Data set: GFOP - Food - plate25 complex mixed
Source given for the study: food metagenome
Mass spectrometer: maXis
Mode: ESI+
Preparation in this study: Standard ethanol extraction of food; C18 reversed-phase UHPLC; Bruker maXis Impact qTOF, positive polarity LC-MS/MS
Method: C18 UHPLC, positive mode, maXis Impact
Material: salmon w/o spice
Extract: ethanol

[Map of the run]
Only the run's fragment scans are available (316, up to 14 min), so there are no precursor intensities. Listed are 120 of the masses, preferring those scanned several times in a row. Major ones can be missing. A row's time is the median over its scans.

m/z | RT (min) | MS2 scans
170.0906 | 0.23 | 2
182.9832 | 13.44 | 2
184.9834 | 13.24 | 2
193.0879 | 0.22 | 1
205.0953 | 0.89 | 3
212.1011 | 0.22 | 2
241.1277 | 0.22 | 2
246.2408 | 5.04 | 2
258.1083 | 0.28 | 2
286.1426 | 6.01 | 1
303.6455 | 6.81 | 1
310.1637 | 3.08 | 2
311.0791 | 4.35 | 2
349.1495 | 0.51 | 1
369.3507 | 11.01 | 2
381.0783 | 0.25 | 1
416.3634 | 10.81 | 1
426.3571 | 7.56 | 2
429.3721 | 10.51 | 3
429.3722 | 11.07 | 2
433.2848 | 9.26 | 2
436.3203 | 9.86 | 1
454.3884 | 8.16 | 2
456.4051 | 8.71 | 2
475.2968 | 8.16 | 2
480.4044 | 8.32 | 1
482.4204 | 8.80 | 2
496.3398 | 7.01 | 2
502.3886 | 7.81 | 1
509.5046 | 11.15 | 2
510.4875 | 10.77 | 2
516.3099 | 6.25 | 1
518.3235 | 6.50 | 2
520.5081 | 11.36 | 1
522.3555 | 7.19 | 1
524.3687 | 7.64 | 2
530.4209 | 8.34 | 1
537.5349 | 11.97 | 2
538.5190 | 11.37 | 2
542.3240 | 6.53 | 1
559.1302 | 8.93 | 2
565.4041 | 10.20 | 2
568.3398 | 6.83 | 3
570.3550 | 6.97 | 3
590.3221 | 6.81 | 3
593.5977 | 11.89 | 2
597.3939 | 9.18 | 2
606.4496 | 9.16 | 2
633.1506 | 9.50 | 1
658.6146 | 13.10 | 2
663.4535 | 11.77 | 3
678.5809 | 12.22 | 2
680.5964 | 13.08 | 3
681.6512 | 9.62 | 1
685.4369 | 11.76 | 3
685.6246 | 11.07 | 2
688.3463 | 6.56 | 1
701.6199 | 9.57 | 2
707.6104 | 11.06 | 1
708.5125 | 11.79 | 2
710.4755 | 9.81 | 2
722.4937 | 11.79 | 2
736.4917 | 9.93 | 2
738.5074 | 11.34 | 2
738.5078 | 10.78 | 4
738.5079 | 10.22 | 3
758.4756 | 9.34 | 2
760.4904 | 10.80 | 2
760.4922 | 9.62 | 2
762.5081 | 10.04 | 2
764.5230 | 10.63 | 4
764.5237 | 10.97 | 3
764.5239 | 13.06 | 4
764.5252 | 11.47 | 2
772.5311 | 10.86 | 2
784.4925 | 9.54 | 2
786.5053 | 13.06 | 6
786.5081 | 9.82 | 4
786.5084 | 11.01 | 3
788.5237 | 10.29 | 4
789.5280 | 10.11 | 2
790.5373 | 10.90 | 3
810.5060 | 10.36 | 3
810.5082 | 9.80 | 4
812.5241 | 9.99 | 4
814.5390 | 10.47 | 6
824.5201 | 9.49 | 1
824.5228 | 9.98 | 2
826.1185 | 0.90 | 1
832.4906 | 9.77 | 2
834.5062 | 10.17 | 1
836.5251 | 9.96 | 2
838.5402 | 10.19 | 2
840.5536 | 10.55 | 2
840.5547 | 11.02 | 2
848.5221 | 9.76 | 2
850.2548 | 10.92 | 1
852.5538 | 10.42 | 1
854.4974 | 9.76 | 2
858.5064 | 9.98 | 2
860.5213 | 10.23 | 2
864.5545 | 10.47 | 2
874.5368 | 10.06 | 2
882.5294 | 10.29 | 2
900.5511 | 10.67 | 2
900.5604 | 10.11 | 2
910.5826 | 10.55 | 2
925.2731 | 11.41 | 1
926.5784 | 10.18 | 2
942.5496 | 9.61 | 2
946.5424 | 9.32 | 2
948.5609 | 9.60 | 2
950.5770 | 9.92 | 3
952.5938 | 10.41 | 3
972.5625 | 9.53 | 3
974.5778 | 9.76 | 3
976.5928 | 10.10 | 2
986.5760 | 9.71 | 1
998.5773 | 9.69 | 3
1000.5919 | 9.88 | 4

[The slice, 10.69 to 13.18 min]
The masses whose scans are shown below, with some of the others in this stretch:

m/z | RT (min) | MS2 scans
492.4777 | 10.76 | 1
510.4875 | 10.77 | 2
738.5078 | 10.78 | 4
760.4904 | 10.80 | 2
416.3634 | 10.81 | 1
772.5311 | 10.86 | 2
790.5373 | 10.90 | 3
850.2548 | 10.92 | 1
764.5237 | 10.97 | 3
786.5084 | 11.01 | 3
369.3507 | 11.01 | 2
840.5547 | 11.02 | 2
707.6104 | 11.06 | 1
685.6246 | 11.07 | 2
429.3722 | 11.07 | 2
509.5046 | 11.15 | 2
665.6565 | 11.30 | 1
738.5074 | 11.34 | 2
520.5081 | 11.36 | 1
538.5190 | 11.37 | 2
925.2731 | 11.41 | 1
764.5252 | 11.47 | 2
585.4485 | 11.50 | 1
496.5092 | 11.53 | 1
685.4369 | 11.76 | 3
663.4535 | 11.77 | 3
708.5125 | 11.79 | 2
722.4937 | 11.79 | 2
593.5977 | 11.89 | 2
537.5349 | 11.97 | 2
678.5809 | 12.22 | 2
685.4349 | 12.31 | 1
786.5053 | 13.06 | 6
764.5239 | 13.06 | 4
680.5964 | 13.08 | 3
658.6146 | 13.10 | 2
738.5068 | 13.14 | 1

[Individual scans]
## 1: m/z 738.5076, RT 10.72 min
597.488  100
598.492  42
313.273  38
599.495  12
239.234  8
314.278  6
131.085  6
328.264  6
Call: PE 36:5, C41H72NO8P, [M+H]+; phosphatidylethanolamine by its class-specific fragments.
Peak assignments: 131.085: C10H11+; 239.234: C16H31O+

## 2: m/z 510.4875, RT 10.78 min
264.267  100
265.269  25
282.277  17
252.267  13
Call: The fragments point to ceramide: Cer 18:1;O2/14:0, C32H63NO3, [M+H]+.
Peak assignments: 252.267: C17H34N+; 264.267: C18H34N+; 282.277: C18H36NO+

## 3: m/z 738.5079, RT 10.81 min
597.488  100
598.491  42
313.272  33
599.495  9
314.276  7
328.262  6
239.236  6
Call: Fragments are those of a phosphatidylethanolamine. Mass fits PE 36:5, C41H72NO8P, as [M+H]+.
Peak assignments: 239.236: C16H31O+; 313.272: C19H37O3+; 328.262: C22H34NO+

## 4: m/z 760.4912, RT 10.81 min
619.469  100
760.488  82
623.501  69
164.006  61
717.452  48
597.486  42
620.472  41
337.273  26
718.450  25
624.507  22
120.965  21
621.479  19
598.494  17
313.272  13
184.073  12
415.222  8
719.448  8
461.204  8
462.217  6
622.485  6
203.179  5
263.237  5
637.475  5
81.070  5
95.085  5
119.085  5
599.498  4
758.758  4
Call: Comes out with scan 1, and the two masses fit one molecule, C41H72NO8P, as [M+H]+ there and [M+Na]+ here. That would make the ion C41H72NNaO8P+.
Peak assignments: 81.070: C6H9+; 95.085: C7H11+; 119.085: C9H11+; 164.006: C2H8NNaO4P+; 313.272: C19H37O3+; 461.204: C23H35NaO6P+; 462.217: C19H38NNaO8P+; 597.486: C39H65O4+ loss of C2H7NNaO4P; 760.488: precursor

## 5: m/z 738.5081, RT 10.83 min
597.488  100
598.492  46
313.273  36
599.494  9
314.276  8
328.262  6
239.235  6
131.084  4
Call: [M+H]+ of PE 36:5, C41H72NO8P (rule-based lipid annotation).
Peak assignments: 131.084: C10H11+; 239.235: C16H31O+; 313.273: C19H37O3+; 328.262: C22H34NO+

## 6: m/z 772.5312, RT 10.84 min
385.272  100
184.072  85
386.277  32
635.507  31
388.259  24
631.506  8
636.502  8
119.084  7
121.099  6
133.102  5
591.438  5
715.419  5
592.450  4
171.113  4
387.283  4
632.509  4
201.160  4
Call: Ion formula C45H75NO7P+; adduct and structure open. (p = 0.97).
Peak assignments: 119.084: C9H11+; 121.099: C9H13+; 385.272: C25H37O3+; 631.506: C43H67O3+ loss of C2H8NO4P; 632.509: C39H71NO3P+ loss of C6H4O4; 635.507: C39H72O4P+ loss of C6H3NO3

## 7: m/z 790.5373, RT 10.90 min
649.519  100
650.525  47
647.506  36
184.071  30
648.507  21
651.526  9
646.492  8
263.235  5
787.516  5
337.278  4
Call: Ion formula C45H77NO8P+; adduct and structure open.

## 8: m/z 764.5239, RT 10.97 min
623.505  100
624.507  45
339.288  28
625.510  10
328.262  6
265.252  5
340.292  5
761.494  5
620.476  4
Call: phosphatidylethanolamine; PE 38:6; C43H74NO8P; [M+H]+. Sum composition; the individual chains are not resolved.
Peak assignments: 265.252: C18H33O+; 328.262: C22H34NO+; 339.288: C21H39O3+; 620.476: C37H67NO4P+ loss of C6H8O4

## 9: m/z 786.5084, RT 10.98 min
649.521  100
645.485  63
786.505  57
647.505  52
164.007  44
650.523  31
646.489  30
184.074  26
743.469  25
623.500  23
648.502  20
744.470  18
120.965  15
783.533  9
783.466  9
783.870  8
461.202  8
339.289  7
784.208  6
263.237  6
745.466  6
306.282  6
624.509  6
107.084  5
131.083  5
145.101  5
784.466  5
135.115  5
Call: Appears at about the same time as scan 8, and the two masses fit one molecule, C43H74NO8P, as [M+H]+ there and [M+Na]+ here. From this scan alone: Formula only (level 4): ion C45H73NO8P+; adduct uncertain.
Peak assignments: 107.084: C8H11+; 131.083: C10H11+; 135.115: C10H15+; 145.101: C11H13+; 461.202: C25H34O6P+; 623.500: C41H67O4+ loss of C4H6NO4P; 645.485: C43H65O4+ loss of C2H8NO4P; 786.505: precursor

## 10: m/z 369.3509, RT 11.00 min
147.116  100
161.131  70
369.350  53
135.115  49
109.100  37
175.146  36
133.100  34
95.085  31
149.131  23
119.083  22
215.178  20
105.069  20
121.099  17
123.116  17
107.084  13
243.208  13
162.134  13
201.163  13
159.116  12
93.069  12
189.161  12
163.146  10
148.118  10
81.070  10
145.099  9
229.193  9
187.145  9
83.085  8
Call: Ion formula C27H45+; adduct and structure open. (p = 1.00). Likely class: Steroids and steroid derivatives.
Peak assignments: 81.070: C6H9+; 83.085: C6H11+; 93.069: C7H9+; 95.085: C7H11+; 105.069: C8H9+; 107.084: C8H11+; 109.100: C8H13+; 119.083: C9H11+; 121.099: C9H13+; 123.116: C9H15+; 133.100: C10H13+; 135.115: C10H15+; 145.099: C11H13+; 147.116: C11H15+; 149.131: C11H17+; 159.116: C12H15+; 161.131: C12H17+; 163.146: C12H19+; 175.146: C13H19+ loss of C14H26; 189.161: C14H21+ loss of C13H24; 201.163: C15H21+ loss of C12H24; 215.178: C16H23+ loss of C11H22; 229.193: C17H25+ loss of C10H20; 243.208: C18H27+ loss of C9H18; 369.350: precursor

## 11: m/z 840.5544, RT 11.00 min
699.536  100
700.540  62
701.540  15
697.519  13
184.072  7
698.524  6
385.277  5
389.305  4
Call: Ion formula C49H79NO8P+; adduct and structure open.

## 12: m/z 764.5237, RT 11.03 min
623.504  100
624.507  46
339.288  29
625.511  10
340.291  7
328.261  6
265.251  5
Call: Fragments are those of a phosphatidylethanolamine. Mass fits PE 38:6, C43H74NO8P, as [M+H]+.
Peak assignments: 265.251: C18H33O+; 328.261: C22H34NO+; 339.288: C21H39O3+

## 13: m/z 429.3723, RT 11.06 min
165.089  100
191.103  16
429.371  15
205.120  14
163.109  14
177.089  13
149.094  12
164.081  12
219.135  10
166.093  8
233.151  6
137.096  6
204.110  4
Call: Ion formula C29H49O2+; adduct and structure open. (p = 0.98).
Peak assignments: 137.096: C9H13O+; 149.094: C10H13O+; 163.109: C11H15O+; 165.089: C10H13O2+; 177.089: C11H13O2+; 205.120: C13H17O2+; 219.135: C14H19O2+; 233.151: C15H21O2+ loss of C14H28; 429.371: precursor
Ranked candidates for C29H48O2 [M+H]+: Cc1c(C)c2c(c(C)c1O)CCC(C)(C=CCC(C)CCCC(C)CCCC(C)C)O2 (0.26); none of these (0.74)

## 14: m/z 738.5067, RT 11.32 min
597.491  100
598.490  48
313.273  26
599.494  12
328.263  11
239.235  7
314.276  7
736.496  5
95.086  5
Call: Ion formula C41H73NO8P+; adduct and structure open.

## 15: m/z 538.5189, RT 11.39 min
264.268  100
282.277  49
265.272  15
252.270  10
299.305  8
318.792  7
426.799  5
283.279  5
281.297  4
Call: Level 3: Cer 18:1;O2/16:0 | C34H67NO3 | [M+H]+.
Peak assignments: 264.268: C18H34N+; 282.277: C18H36NO+

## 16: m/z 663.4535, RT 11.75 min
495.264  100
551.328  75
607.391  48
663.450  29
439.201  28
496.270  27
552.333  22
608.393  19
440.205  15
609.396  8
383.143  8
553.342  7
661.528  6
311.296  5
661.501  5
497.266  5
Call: [M+H]+ of Tris(2,4-di-tert-butylphenyl)phosphate (C42H63O4P); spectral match. CC(C)(C)c1ccc(OP(=O)(Oc2ccc(C(C)(C)C)cc2C(C)(C)C)Oc2ccc(C(C)(C)C)cc2C(C)(C)C)c(C(C)(C)C)c1.
Peak assignments: 439.201: C26H32O4P+; 495.264: C30H40O4P+ loss of C12H24; 551.328: C34H48O4P+ loss of C8H16; 663.450: precursor

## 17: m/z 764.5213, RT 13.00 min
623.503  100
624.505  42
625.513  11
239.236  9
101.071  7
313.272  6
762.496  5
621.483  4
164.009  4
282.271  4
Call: Lipid: PE 38:6 (C43H74NO8P, [M+H]+).
Peak assignments: 164.009: C4H7NO4P+; 239.236: C16H31O+; 313.272: C19H37O3+; 625.513: C41H69O4+ loss of C2H6NO4P

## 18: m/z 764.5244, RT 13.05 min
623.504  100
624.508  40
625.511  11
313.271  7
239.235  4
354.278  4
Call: Level 3: PE 38:6 | C43H74NO8P | [M+H]+.
Peak assignments: 239.235: C16H31O+; 313.271: C19H37O3+; 354.278: C24H36NO+

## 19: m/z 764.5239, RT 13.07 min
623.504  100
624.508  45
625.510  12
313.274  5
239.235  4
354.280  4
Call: [M+H]+ of PE 38:6, C43H74NO8P (rule-based lipid annotation).
Peak assignments: 239.235: C16H31O+

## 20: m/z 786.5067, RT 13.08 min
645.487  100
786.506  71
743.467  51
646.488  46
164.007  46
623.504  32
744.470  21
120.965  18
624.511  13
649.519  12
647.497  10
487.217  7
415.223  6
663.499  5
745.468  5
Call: Comes out with scan 17, and together they fit one molecule, C43H74NO8P, as [M+H]+ there and [M+Na]+ here. From this scan alone: phosphatidylethanolamine; PE 40:9; C45H72NO8P; [M+H]+.
Peak assignments: 487.217: C27H36O6P+; 645.487: C43H65O4+ loss of C2H8NO4P; 647.497: C43H67O4+ loss of C2H6NO4P; 745.468: C43H70O8P+ loss of C2H3N; 786.506: precursor

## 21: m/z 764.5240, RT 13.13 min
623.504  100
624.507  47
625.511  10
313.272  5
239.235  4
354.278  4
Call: PE 38:6, C43H74NO8P, [M+H]+; phosphatidylethanolamine by its class-specific fragments.
Peak assignments: 239.235: C16H31O+; 313.272: C19H37O3+; 354.278: C24H36NO+

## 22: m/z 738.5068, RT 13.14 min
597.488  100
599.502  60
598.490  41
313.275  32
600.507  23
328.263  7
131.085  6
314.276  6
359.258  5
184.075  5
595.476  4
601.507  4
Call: PE 36:5, C41H72NO8P, [M+H]+; phosphatidylethanolamine by its class-specific fragments.
Peak assignments: 131.085: C10H11+; 328.263: C22H34NO+; 599.502: C39H67O4+ loss of C2H6NO4P

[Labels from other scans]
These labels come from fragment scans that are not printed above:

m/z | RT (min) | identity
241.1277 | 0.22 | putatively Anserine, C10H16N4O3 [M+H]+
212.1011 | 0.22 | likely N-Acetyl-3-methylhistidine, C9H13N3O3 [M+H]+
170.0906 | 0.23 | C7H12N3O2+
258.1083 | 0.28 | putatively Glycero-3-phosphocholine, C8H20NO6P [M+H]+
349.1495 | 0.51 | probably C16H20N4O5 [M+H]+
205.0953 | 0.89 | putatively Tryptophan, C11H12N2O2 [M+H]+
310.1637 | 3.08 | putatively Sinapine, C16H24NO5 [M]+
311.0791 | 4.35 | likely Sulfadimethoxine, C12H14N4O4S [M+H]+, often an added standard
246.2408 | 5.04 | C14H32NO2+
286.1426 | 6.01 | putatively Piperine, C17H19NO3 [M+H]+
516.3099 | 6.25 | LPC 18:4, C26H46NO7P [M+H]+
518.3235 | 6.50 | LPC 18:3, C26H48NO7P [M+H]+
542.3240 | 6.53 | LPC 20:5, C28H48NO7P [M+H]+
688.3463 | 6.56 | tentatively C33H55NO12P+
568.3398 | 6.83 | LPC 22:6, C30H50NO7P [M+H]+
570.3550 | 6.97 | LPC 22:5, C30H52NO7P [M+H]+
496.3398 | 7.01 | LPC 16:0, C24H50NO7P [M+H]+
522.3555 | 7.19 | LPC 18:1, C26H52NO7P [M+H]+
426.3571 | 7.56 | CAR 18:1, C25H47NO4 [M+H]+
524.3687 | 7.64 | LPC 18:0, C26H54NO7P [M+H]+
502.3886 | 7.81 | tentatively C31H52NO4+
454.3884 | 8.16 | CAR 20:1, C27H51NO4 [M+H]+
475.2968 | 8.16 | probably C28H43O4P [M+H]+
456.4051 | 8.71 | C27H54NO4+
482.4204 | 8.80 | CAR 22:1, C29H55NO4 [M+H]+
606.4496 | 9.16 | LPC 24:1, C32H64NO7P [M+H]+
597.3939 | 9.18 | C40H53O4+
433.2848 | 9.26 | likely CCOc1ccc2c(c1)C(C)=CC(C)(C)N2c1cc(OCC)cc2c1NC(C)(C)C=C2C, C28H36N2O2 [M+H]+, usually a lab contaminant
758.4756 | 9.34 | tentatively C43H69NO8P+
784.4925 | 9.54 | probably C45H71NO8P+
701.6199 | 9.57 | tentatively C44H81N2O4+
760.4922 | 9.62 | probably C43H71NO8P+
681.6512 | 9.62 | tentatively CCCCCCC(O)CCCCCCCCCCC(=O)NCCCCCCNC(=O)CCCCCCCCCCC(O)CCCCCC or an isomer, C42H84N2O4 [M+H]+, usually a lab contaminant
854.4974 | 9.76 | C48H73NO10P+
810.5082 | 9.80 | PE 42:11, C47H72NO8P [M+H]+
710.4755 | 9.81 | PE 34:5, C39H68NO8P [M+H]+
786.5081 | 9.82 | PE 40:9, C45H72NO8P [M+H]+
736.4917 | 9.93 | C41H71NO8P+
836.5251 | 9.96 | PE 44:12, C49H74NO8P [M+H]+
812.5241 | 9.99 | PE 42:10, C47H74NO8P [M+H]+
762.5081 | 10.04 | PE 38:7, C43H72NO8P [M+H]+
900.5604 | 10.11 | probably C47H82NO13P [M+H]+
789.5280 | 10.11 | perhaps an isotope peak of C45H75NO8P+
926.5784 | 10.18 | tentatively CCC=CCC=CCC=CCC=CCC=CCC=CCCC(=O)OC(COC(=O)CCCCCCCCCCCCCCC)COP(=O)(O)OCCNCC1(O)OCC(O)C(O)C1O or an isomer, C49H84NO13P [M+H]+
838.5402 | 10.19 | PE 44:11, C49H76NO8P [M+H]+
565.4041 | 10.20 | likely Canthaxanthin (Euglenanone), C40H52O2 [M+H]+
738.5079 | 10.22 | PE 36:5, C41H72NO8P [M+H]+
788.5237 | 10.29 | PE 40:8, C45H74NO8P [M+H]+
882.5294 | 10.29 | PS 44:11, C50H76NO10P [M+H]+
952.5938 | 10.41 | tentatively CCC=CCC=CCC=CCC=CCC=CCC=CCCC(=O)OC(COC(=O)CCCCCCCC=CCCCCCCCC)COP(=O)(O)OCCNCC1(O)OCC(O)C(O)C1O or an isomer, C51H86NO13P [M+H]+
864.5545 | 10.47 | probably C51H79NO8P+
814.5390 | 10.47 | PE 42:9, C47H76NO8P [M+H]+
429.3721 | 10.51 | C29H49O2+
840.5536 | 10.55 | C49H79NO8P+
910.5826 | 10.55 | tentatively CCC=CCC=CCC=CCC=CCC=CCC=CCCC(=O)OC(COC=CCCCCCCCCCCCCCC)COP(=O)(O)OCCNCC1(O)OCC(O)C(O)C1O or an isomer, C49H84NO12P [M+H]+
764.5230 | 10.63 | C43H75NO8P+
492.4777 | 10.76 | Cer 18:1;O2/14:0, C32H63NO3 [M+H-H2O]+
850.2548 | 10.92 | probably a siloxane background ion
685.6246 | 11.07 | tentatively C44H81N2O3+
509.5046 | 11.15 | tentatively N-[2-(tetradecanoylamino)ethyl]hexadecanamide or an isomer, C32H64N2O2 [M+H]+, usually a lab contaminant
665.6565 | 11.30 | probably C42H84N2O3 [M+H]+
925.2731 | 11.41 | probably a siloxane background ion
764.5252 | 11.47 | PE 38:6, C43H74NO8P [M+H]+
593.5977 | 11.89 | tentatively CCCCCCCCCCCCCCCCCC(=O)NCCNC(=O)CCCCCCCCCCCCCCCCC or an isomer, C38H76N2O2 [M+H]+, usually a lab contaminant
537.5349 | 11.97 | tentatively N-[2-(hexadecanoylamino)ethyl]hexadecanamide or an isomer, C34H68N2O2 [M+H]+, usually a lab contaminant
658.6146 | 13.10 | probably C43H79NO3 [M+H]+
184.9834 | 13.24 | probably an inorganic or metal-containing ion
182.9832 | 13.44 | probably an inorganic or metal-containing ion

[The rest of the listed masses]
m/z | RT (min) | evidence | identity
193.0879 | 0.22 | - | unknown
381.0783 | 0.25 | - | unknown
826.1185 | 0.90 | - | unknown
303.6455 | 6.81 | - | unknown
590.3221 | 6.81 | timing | probably [M+Na]+ of the molecule that gives 568.3398 (LPC 22:6)
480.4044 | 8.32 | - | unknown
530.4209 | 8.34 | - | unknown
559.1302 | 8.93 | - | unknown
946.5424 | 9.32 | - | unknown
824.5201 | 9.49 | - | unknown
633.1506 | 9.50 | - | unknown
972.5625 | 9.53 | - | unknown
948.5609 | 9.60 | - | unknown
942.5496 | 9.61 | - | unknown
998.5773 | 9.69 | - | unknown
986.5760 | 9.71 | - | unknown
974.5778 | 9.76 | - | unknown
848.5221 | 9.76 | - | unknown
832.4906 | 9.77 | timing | probably [M+Na]+ of the molecule that gives 810.5082 (PE 42:11)
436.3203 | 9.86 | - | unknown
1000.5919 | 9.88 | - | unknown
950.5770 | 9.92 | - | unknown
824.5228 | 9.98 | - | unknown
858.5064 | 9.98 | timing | probably [M+Na]+ of the molecule that gives 836.5251 (PE 44:12)
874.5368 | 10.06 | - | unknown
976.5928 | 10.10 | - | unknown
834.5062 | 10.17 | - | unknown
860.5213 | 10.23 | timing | probably [M+Na]+ of the molecule that gives 838.5402 (PE 44:11)
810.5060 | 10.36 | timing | probably [M+Na]+ of the molecule that gives 788.5237 (PE 40:8)
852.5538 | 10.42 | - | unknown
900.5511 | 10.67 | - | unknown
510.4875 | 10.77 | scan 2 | Cer 18:1;O2/14:0, C32H63NO3 [M+H]+
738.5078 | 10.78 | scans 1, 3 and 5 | PE 36:5, C41H72NO8P [M+H]+
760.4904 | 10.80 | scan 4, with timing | probably [M+Na]+ of the molecule that gives 738.5078 (PE 36:5)
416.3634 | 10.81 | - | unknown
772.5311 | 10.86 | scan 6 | C45H75NO7P+
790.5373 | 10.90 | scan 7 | probably C45H77NO8P+
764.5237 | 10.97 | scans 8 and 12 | PE 38:6, C43H74NO8P [M+H]+
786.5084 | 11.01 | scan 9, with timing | C45H73NO8P+, though it may just be [M+Na]+ of the molecule that gives 764.5237 (PE 38:6)
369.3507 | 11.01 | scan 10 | C27H45+
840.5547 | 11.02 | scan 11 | probably C49H79NO8P+
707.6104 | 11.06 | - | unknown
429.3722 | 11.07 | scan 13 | C29H49O2+
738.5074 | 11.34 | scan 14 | probably C41H73NO8P+
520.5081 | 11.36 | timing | probably [M+H-H2O]+ of the molecule that gives 538.5190 (Cer 18:1;O2/16:0)
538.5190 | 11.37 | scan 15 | Cer 18:1;O2/16:0, C34H67NO3 [M+H]+
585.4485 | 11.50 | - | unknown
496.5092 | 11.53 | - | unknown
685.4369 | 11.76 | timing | probably [M+Na]+ of the molecule that gives 663.4535 (putatively Tris(2,4-di-tert-butylphenyl)phosphate), usually a lab contaminant
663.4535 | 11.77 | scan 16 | putatively Tris(2,4-di-tert-butylphenyl)phosphate, C42H63O4P [M+H]+, usually a lab contaminant
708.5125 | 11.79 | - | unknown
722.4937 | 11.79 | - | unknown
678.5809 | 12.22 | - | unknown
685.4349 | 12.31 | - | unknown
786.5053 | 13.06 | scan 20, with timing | PE 40:9, C45H72NO8P [M+H]+, though it may just be [M+Na]+ of the molecule that gives 764.5239 (PE 38:6)
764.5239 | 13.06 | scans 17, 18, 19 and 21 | PE 38:6, C43H74NO8P [M+H]+
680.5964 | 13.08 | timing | probably [M+Na]+ of the molecule that gives 658.6146 (C43H79NO3)
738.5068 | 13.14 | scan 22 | PE 36:5, C41H72NO8P [M+H]+

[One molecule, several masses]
- At 6.83 min, 2 masses probably come from one molecule, LPC 22:6 (C30H50NO7P): 568.3398 [M+H]+ and 590.3221 [M+Na]+.
- At 9.80 min, 2 masses probably come from one molecule, PE 42:11 (C47H72NO8P): 810.5082 [M+H]+ and 832.4906 [M+Na]+.
- At 9.96 min, 2 masses probably come from one molecule, PE 44:12 (C49H74NO8P): 836.5251 [M+H]+ and 858.5064 [M+Na]+.
- At 10.19 min, 2 masses probably come from one molecule, PE 44:11 (C49H76NO8P): 838.5402 [M+H]+ and 860.5213 [M+Na]+.
- At 10.29 min, 2 masses probably come from one molecule, PE 40:8 (C45H74NO8P): 788.5237 [M+H]+ and 810.5060 [M+Na]+.
- At 10.78 min, 2 masses probably come from one molecule, PE 36:5 (C41H72NO8P): 738.5078 [M+H]+ and 760.4904 [M+Na]+.
- At 11.37 min, 2 masses probably come from one molecule, Cer 18:1;O2/16:0 (C34H67NO3): 538.5190 [M+H]+ and 520.5081 [M+H-H2O]+.
- At 11.77 min, 2 masses probably come from one molecule, putatively Tris(2,4-di-tert-butylphenyl)phosphate (C42H63O4P), usually a lab contaminant: 663.4535 [M+H]+ and 685.4369 [M+Na]+.
- At 13.10 min, 2 masses probably come from one molecule, C43H79NO3: 658.6146 [M+H]+ and 680.5964 [M+Na]+.